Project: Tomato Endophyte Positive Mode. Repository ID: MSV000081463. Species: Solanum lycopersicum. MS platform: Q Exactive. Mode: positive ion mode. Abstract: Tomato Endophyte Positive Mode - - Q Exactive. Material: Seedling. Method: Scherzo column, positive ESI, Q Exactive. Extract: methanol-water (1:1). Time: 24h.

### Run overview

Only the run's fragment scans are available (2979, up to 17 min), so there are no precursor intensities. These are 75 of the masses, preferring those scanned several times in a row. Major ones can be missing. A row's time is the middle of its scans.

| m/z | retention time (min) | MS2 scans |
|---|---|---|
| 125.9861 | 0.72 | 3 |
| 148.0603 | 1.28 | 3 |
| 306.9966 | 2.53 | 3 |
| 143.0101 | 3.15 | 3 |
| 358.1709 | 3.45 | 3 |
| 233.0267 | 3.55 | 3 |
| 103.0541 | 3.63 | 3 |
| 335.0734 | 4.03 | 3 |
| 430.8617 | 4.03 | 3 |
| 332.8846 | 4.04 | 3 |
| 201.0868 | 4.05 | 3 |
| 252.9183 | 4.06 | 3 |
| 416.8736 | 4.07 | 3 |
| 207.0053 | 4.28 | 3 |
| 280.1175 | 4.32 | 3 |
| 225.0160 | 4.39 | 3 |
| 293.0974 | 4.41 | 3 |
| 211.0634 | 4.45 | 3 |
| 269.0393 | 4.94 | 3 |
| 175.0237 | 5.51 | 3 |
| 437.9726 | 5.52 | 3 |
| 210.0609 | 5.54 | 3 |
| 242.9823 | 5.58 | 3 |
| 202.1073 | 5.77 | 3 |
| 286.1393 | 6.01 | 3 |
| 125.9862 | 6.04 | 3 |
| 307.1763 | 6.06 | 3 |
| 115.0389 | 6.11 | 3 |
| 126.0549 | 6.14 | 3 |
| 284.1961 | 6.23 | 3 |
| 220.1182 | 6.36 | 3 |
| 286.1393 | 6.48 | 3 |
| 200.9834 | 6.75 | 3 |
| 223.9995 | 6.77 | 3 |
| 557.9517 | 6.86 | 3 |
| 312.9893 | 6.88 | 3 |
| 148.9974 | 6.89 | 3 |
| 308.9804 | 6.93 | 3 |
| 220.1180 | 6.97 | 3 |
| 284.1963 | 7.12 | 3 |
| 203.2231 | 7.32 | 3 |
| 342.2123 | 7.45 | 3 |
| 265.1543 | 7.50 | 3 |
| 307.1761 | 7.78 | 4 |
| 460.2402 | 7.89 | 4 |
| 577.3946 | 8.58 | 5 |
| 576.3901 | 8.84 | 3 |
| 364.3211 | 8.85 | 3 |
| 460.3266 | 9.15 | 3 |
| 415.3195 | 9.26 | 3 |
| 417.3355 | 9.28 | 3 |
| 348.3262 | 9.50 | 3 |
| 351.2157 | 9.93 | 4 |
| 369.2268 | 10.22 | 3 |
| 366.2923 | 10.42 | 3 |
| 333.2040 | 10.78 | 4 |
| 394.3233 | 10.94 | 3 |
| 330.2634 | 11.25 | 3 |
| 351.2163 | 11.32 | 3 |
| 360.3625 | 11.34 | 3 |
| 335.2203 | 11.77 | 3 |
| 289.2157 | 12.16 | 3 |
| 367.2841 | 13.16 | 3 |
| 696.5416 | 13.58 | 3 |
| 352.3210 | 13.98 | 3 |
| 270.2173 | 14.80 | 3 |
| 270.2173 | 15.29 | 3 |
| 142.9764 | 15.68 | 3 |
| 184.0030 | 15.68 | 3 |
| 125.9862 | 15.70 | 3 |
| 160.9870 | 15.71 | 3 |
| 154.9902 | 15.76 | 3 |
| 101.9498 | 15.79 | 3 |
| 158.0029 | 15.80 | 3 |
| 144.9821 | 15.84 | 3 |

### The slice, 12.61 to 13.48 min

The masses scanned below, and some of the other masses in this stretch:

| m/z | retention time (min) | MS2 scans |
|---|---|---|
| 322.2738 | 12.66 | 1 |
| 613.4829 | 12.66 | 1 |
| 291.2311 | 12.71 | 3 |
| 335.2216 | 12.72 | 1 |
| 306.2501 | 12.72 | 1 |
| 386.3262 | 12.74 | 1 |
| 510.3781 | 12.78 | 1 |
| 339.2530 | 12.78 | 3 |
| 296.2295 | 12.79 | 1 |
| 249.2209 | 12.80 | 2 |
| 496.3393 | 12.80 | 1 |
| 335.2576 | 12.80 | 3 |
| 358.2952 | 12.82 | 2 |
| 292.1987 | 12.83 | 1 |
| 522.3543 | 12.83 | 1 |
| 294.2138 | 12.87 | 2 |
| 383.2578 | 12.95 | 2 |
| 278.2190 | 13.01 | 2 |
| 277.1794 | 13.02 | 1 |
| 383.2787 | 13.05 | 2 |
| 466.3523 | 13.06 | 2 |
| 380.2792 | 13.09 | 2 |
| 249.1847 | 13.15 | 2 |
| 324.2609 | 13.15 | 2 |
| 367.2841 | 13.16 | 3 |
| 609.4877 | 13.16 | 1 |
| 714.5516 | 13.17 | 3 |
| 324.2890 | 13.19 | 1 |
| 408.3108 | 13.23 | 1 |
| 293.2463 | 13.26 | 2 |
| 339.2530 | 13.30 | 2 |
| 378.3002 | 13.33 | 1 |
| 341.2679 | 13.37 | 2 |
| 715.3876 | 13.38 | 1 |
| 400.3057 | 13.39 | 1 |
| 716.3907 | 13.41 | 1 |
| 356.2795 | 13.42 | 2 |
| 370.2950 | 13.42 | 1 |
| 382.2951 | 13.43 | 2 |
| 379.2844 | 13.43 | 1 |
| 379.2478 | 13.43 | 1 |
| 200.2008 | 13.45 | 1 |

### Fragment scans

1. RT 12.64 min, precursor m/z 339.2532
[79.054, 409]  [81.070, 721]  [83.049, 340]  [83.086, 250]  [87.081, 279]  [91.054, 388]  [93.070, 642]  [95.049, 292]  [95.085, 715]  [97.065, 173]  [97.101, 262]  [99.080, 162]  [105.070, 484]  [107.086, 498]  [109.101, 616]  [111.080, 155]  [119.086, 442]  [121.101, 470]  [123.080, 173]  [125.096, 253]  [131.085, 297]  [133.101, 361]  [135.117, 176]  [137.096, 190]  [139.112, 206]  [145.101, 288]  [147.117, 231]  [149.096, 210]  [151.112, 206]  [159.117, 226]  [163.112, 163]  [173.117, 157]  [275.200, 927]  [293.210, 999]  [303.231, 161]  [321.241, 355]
A weak lead: FA 18:3;O2 ethyl ester, C20H34O4, [M+H]+. Confidence 0.51.
Peak formulas, by exact mass:
  m/z 321.241 C20H33O3+ (loss of H2O)
  m/z 303.231 C20H31O2+ (loss of 2 H2O)
  m/z 293.210 C18H29O3+ (loss of C2H6O)
  m/z 275.200 C18H27O2+
  m/z 173.117 C9H17O3+
  m/z 163.112 C11H15O+
  m/z 159.117 C12H15+
  m/z 151.112 C10H15O+
  m/z 149.096 C10H13O+
  m/z 147.117 C11H15+
  m/z 145.101 C11H13+
  m/z 139.112 C9H15O+
  m/z 137.096 C9H13O+
  m/z 135.117 C10H15+
  m/z 133.101 C10H13+
  m/z 131.085 C10H11+
  m/z 125.096 C8H13O+
  m/z 123.080 C8H11O+
  m/z 121.101 C9H13+
  m/z 119.086 C9H11+
  m/z 111.080 C7H11O+
  m/z 109.101 C8H13+
  m/z 107.086 C8H11+
  m/z 105.070 C8H9+
  m/z 99.080 C6H11O+
  m/z 97.101 C7H13+
  m/z 97.065 C6H9O+
  m/z 95.085 C7H11+
  m/z 95.049 C6H7O+
  m/z 93.070 C7H9+
  m/z 91.054 C7H7+
  m/z 87.081 C5H11O+
  m/z 83.086 C6H11+
  m/z 83.049 C5H7O+
  m/z 81.070 C6H9+
  m/z 79.054 C6H7+

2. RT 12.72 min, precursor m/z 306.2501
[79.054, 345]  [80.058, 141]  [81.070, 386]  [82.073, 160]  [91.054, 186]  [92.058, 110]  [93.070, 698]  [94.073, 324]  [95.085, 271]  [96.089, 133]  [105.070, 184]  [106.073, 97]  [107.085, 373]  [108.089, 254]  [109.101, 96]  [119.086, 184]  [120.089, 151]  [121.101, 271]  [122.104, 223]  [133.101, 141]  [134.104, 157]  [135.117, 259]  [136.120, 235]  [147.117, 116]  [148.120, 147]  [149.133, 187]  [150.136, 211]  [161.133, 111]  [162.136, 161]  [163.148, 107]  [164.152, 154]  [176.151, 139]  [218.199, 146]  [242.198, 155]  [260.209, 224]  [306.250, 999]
Ion formula C20H33O2+; adduct and structure open. The selected precursor is its M+1 isotope peak. Confidence 0.93.

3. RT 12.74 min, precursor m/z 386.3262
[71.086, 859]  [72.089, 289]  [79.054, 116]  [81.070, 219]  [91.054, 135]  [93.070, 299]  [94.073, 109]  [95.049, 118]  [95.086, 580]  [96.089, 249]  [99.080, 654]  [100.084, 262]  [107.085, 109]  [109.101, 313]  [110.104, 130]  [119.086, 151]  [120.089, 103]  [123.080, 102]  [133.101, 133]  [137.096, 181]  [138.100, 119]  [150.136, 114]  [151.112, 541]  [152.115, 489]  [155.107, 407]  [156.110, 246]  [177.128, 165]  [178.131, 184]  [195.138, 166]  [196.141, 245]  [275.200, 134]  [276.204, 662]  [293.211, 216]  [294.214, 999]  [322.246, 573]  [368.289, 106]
Tentative composition C22H44NO4+. A better scan would help confirm this. Confidence 0.79.
Peak formulas, by exact mass:
  m/z 195.138 C12H19O2+
  m/z 177.128 C12H17O+
  m/z 155.107 C9H15O2+
  m/z 151.112 C10H15O+
  m/z 137.096 C9H13O+
  m/z 133.101 C10H13+
  m/z 123.080 C8H11O+
  m/z 119.086 C9H11+
  m/z 109.101 C8H13+
  m/z 107.085 C8H11+
  m/z 99.080 C6H11O+
  m/z 95.086 C7H11+
  m/z 95.049 C6H7O+
  m/z 93.070 C7H9+
  m/z 91.054 C7H7+
  m/z 81.070 C6H9+
  m/z 79.054 C6H7+
  m/z 71.086 C5H11+

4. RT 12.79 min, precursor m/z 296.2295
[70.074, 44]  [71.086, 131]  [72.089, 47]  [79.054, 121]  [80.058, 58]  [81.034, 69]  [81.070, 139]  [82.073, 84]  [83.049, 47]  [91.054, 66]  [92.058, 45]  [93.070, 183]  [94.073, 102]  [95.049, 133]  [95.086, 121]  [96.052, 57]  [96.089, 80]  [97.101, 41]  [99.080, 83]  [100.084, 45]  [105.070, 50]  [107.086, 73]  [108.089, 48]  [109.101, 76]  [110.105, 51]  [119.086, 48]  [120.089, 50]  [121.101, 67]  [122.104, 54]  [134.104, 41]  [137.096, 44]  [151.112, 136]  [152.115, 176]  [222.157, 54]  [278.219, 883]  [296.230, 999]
Ion formula C18H31O3+; adduct and structure open. The selected precursor is its M+1 isotope peak.

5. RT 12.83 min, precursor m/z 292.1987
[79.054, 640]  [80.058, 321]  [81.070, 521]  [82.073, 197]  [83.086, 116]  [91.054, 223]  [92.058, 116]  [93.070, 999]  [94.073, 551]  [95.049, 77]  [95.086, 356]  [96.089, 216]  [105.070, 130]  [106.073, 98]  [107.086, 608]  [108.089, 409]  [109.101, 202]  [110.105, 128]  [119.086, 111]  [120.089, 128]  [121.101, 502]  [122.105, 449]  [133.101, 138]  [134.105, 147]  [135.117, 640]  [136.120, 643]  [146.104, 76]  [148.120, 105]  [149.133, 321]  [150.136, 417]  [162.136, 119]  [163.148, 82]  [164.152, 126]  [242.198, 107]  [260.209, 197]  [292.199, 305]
Ion formula C18H27O3+; adduct and structure open. The selected precursor is its M+1 isotope peak. Confidence 0.98.

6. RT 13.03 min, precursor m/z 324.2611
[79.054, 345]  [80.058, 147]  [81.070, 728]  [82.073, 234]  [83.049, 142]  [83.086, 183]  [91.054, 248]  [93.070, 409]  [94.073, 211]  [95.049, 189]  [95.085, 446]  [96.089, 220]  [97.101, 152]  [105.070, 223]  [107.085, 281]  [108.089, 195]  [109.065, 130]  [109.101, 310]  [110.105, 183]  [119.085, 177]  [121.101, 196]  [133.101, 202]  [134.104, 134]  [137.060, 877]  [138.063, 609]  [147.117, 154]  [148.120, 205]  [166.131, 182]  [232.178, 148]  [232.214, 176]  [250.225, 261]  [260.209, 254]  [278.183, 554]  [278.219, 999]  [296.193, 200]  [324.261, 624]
Ion formula C20H35O3+; adduct and structure open. The selected precursor is its M+1 isotope peak. Confidence 0.95.

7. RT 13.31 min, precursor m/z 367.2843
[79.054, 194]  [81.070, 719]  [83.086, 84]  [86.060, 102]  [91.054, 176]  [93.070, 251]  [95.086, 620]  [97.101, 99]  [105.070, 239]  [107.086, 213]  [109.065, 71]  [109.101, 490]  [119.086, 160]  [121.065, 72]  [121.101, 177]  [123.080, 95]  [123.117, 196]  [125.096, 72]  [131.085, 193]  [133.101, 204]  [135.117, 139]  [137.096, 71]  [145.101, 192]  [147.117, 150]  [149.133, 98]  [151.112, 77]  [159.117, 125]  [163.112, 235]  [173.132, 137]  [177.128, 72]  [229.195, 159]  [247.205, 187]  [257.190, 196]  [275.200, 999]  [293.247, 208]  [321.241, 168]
Likely formula C22H38O4 ([M+H]+, ion C22H39O4+). Confidence 0.73.
Peak formulas, by exact mass:
  m/z 321.241 C20H33O3+ (loss of C2H6O)
  m/z 293.247 C19H33O2+ (loss of C3H6O2)
  m/z 247.205 C17H27O+
  m/z 177.128 C12H17O+
  m/z 173.132 C13H17+
  m/z 163.112 C11H15O+
  m/z 159.117 C12H15+
  m/z 151.112 C10H15O+
  m/z 149.133 C11H17+
  m/z 147.117 C11H15+
  m/z 145.101 C11H13+
  m/z 137.096 C9H13O+
  m/z 135.117 C10H15+
  m/z 133.101 C10H13+
  m/z 131.085 C10H11+
  m/z 125.096 C8H13O+
  m/z 123.117 C9H15+
  m/z 123.080 C8H11O+
  m/z 121.101 C9H13+
  m/z 121.065 C8H9O+
  m/z 119.086 C9H11+
  m/z 109.101 C8H13+
  m/z 109.065 C7H9O+
  m/z 107.086 C8H11+
  m/z 105.070 C8H9+
  m/z 97.101 C7H13+
  m/z 95.086 C7H11+
  m/z 93.070 C7H9+
  m/z 91.054 C7H7+
  m/z 83.086 C6H11+
  m/z 81.070 C6H9+
  m/z 79.054 C6H7+

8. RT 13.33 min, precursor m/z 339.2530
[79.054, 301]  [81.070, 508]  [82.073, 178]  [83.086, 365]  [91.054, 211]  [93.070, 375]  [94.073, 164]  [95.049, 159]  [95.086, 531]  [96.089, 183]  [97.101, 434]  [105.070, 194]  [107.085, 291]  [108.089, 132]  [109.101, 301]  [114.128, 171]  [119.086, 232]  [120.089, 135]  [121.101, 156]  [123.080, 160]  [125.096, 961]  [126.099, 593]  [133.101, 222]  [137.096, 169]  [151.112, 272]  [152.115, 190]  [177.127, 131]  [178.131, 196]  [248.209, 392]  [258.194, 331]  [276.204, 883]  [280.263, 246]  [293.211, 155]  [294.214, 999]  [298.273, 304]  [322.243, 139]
Likely formula C20H34O4 ([M+H]+, ion C20H35O4+). Confidence 0.83.
Peak formulas, by exact mass:
  m/z 293.211 C18H29O3+ (loss of C2H6O)
  m/z 177.127 C12H17O+
  m/z 151.112 C10H15O+
  m/z 137.096 C9H13O+
  m/z 133.101 C10H13+
  m/z 125.096 C8H13O+
  m/z 123.080 C8H11O+
  m/z 121.101 C9H13+
  m/z 119.086 C9H11+
  m/z 109.101 C8H13+
  m/z 107.085 C8H11+
  m/z 105.070 C8H9+
  m/z 97.101 C7H13+
  m/z 95.086 C7H11+
  m/z 95.049 C6H7O+
  m/z 93.070 C7H9+
  m/z 91.054 C7H7+
  m/z 83.086 C6H11+
  m/z 81.070 C6H9+
  m/z 79.054 C6H7+

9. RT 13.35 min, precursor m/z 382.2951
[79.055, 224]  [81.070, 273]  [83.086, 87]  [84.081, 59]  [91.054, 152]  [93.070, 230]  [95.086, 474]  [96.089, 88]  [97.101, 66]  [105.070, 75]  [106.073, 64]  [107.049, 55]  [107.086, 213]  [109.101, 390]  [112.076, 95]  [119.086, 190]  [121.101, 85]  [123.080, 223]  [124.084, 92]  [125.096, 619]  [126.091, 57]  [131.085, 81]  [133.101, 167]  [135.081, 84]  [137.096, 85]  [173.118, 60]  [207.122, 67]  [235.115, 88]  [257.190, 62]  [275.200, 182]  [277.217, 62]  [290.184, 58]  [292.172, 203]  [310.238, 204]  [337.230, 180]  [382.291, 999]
By mass alone: 173.118 C9H17O3+, 137.096 C9H13O+, 135.081 C9H11O+, 133.101 C10H13+, 131.085 C10H11+, 125.096 C8H13O+, 121.101 C9H13+, 119.086 C9H11+, 112.076 C6H10NO+, 109.101 C8H13+, 107.086 C8H11+, 107.049 C7H7O+, 105.070 C8H9+, 97.101 C7H13+, 95.086 C7H11+, 93.070 C7H9+, 91.054 C7H7+, 84.081 C5H10N+, 83.086 C6H11+, 81.070 C6H9+, 79.055 C6H7+. Often a marker: 91.054 (benzyl or tropylium); isomers are possible. Tentative formulas, best first: C22H40NO4+, score 0.48.

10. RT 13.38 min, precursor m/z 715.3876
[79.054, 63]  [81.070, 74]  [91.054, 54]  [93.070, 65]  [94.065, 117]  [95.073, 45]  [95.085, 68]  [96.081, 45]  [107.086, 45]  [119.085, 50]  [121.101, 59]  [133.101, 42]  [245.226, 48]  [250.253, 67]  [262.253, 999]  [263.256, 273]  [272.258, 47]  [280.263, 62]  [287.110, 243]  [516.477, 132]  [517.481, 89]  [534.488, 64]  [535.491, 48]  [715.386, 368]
Tentative composition C34H60NaO14+. Much of the strong signal is not assigned to this ion.

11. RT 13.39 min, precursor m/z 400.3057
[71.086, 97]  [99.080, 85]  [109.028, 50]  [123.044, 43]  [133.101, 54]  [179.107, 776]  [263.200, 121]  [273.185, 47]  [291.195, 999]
Ion formula C22H42NO5+; adduct and structure open. Another ion of the same compound would help confirm this. Much of the strong signal is not assigned to this ion.

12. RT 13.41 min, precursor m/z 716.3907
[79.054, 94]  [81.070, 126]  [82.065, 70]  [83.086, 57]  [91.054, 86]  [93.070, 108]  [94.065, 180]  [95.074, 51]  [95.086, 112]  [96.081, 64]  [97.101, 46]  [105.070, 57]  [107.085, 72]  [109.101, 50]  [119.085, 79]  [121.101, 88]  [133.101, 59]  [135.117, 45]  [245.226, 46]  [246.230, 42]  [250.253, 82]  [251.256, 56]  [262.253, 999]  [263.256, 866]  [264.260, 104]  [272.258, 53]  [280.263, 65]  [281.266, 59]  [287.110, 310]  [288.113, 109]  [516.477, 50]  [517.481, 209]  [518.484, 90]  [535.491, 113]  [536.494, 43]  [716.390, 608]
Tentative composition C34H60NaO14+. The selected precursor is its M+1 isotope peak.

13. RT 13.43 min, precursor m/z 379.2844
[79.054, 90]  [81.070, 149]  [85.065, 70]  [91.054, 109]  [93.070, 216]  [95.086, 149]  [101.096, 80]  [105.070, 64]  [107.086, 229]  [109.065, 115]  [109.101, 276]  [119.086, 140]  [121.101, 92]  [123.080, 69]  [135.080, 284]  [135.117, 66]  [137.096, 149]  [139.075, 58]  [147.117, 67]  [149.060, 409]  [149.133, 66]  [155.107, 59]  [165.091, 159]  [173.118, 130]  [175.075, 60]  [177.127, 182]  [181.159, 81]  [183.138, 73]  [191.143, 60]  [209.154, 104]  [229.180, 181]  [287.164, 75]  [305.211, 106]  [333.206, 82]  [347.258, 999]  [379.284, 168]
Ion formula C23H39O4+; adduct and structure open. A better scan would help confirm this. Confidence 0.97.
Peak formulas, by exact mass:
  m/z 379.284 C23H39O4+ (precursor)
  m/z 347.258 C22H35O3+ (loss of CH4O)
  m/z 305.211 C19H29O3+ (loss of C4H10O)
  m/z 229.180 C13H25O3+
  m/z 209.154 C13H21O2+
  m/z 191.143 C13H19O+
  m/z 183.138 C11H19O2+
  m/z 181.159 C12H21O+
  m/z 177.127 C12H17O+
  m/z 175.075 C11H11O2+
  m/z 173.118 C9H17O3+
  m/z 165.091 C10H13O2+
  m/z 155.107 C9H15O2+
  m/z 149.133 C11H17+
  m/z 149.060 C9H9O2+
  m/z 147.117 C11H15+
  m/z 139.075 C8H11O2+
  m/z 137.096 C9H13O+
  m/z 135.117 C10H15+
  m/z 135.080 C9H11O+
  m/z 123.080 C8H11O+
  m/z 121.101 C9H13+
  m/z 119.086 C9H11+
  m/z 109.101 C8H13+
  m/z 109.065 C7H9O+
  m/z 107.086 C8H11+
  m/z 105.070 C8H9+
  m/z 101.096 C6H13O+
  m/z 95.086 C7H11+
  m/z 93.070 C7H9+
  m/z 91.054 C7H7+
  m/z 85.065 C5H9O+
  m/z 81.070 C6H9+
  m/z 79.054 C6H7+

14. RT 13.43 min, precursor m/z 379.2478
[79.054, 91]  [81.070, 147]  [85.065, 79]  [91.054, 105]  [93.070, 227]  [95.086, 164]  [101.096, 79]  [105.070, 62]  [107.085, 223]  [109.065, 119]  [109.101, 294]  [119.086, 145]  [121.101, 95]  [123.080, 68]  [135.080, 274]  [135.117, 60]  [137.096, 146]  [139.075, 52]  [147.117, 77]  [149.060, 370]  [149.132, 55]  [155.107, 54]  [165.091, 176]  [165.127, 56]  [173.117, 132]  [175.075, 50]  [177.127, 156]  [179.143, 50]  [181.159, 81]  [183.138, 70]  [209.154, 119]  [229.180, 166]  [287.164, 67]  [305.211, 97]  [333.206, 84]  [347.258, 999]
Likely formula C22H34O5 ([M+H]+, ion C22H35O5+). Confidence 0.71.
Peak formulas, by exact mass:
  m/z 333.206 C20H29O4+ (loss of C2H6O)
  m/z 305.211 C19H29O3+ (loss of C3H6O2)
  m/z 229.180 C13H25O3+
  m/z 209.154 C13H21O2+
  m/z 183.138 C11H19O2+
  m/z 181.159 C12H21O+
  m/z 179.143 C12H19O+
  m/z 177.127 C12H17O+
  m/z 175.075 C11H11O2+
  m/z 173.117 C9H17O3+
  m/z 165.127 C11H17O+
  m/z 165.091 C10H13O2+
  m/z 155.107 C9H15O2+
  m/z 149.132 C11H17+
  m/z 149.060 C9H9O2+
  m/z 147.117 C11H15+
  m/z 139.075 C8H11O2+
  m/z 137.096 C9H13O+
  m/z 135.117 C10H15+
  m/z 135.080 C9H11O+
  m/z 123.080 C8H11O+
  m/z 121.101 C9H13+
  m/z 119.086 C9H11+
  m/z 109.101 C8H13+
  m/z 109.065 C7H9O+
  m/z 107.085 C8H11+
  m/z 105.070 C8H9+
  m/z 101.096 C6H13O+
  m/z 95.086 C7H11+
  m/z 93.070 C7H9+
  m/z 91.054 C7H7+
  m/z 85.065 C5H9O+
  m/z 81.070 C6H9+
  m/z 79.054 C6H7+

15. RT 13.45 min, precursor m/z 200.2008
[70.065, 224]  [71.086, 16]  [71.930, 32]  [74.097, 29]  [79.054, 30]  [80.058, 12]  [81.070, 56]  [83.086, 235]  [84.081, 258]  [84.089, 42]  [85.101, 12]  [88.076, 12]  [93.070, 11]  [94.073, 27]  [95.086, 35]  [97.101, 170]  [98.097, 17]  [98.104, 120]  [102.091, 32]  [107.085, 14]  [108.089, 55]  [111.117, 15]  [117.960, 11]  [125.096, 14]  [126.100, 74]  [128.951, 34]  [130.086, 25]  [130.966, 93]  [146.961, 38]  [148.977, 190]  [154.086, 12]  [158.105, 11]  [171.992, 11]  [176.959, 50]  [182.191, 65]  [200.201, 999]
Likely formula C12H25NO ([M+H]+, ion C12H26NO+). Confidence 0.86.
Peak formulas, by exact mass:
  m/z 200.201 C12H26NO+ (precursor)
  m/z 182.191 C12H24N+ (loss of H2O)
  m/z 111.117 C8H15+ (loss of C4H11NO)
  m/z 107.085 C8H11+
  m/z 102.091 C5H12NO+ (loss of C7H14)
  m/z 98.097 C6H12N+
  m/z 97.101 C7H13+
  m/z 95.086 C7H11+
  m/z 93.070 C7H9+
  m/z 88.076 C4H10NO+
  m/z 85.101 C6H13+
  m/z 84.081 C5H10N+
  m/z 83.086 C6H11+
  m/z 81.070 C6H9+
  m/z 79.054 C6H7+
  m/z 74.097 C4H12N+
  m/z 71.086 C5H11+
  m/z 70.065 C4H8N+

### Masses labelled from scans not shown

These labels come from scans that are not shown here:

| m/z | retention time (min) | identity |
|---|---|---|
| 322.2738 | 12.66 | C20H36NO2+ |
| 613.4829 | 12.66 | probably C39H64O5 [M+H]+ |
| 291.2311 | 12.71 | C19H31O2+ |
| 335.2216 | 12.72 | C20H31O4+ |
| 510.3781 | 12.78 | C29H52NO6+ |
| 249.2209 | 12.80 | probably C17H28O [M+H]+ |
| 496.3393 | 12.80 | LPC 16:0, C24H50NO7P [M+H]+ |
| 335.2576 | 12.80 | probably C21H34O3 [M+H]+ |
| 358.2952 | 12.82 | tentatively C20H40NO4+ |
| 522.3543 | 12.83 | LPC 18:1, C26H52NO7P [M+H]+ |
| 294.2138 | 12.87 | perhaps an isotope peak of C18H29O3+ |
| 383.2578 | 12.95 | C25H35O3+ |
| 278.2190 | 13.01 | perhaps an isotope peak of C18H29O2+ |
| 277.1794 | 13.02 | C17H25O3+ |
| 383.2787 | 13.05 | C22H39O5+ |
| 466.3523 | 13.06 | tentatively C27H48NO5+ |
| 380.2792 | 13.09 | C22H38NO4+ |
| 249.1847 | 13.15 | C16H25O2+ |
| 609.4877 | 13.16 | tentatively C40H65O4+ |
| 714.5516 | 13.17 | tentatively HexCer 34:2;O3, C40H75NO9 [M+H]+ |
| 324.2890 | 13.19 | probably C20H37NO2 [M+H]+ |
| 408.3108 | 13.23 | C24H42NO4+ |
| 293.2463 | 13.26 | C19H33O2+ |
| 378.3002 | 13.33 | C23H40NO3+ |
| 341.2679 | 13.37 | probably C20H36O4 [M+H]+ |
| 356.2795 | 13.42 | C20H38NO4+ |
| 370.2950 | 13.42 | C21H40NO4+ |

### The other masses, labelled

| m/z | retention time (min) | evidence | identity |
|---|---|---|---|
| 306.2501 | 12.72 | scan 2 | perhaps an isotope peak of C20H33O2+ |
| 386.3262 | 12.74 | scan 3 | tentatively C22H44NO4+ |
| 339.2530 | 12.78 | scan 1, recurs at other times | tentatively FA 18:3;O2 ethyl ester, C20H34O4 [M+H]+ (perhaps background, or a peak's tail) |
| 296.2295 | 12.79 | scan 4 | perhaps an isotope peak of C18H31O3+ |
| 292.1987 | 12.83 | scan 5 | perhaps an isotope peak of C18H27O3+ |
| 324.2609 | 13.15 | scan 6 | perhaps an isotope peak of C20H35O3+ |
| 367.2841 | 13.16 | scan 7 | probably C22H38O4 [M+H]+ |
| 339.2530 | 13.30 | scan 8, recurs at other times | probably C20H34O4 [M+H]+ (perhaps background, or a peak's tail) |
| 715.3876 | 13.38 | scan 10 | tentatively C34H60NaO14+ (the spectrum may be mixed) |
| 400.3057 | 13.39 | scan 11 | probably C22H42NO5+ (the spectrum may be mixed) |
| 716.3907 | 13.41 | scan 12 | perhaps an isotope peak of C34H60NaO14+ |
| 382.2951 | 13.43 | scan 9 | no label |
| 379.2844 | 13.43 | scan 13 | probably C23H39O4+ |
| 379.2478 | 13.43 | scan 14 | probably C22H34O5 [M+H]+ |
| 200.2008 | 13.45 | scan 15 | probably C12H25NO [M+H]+ |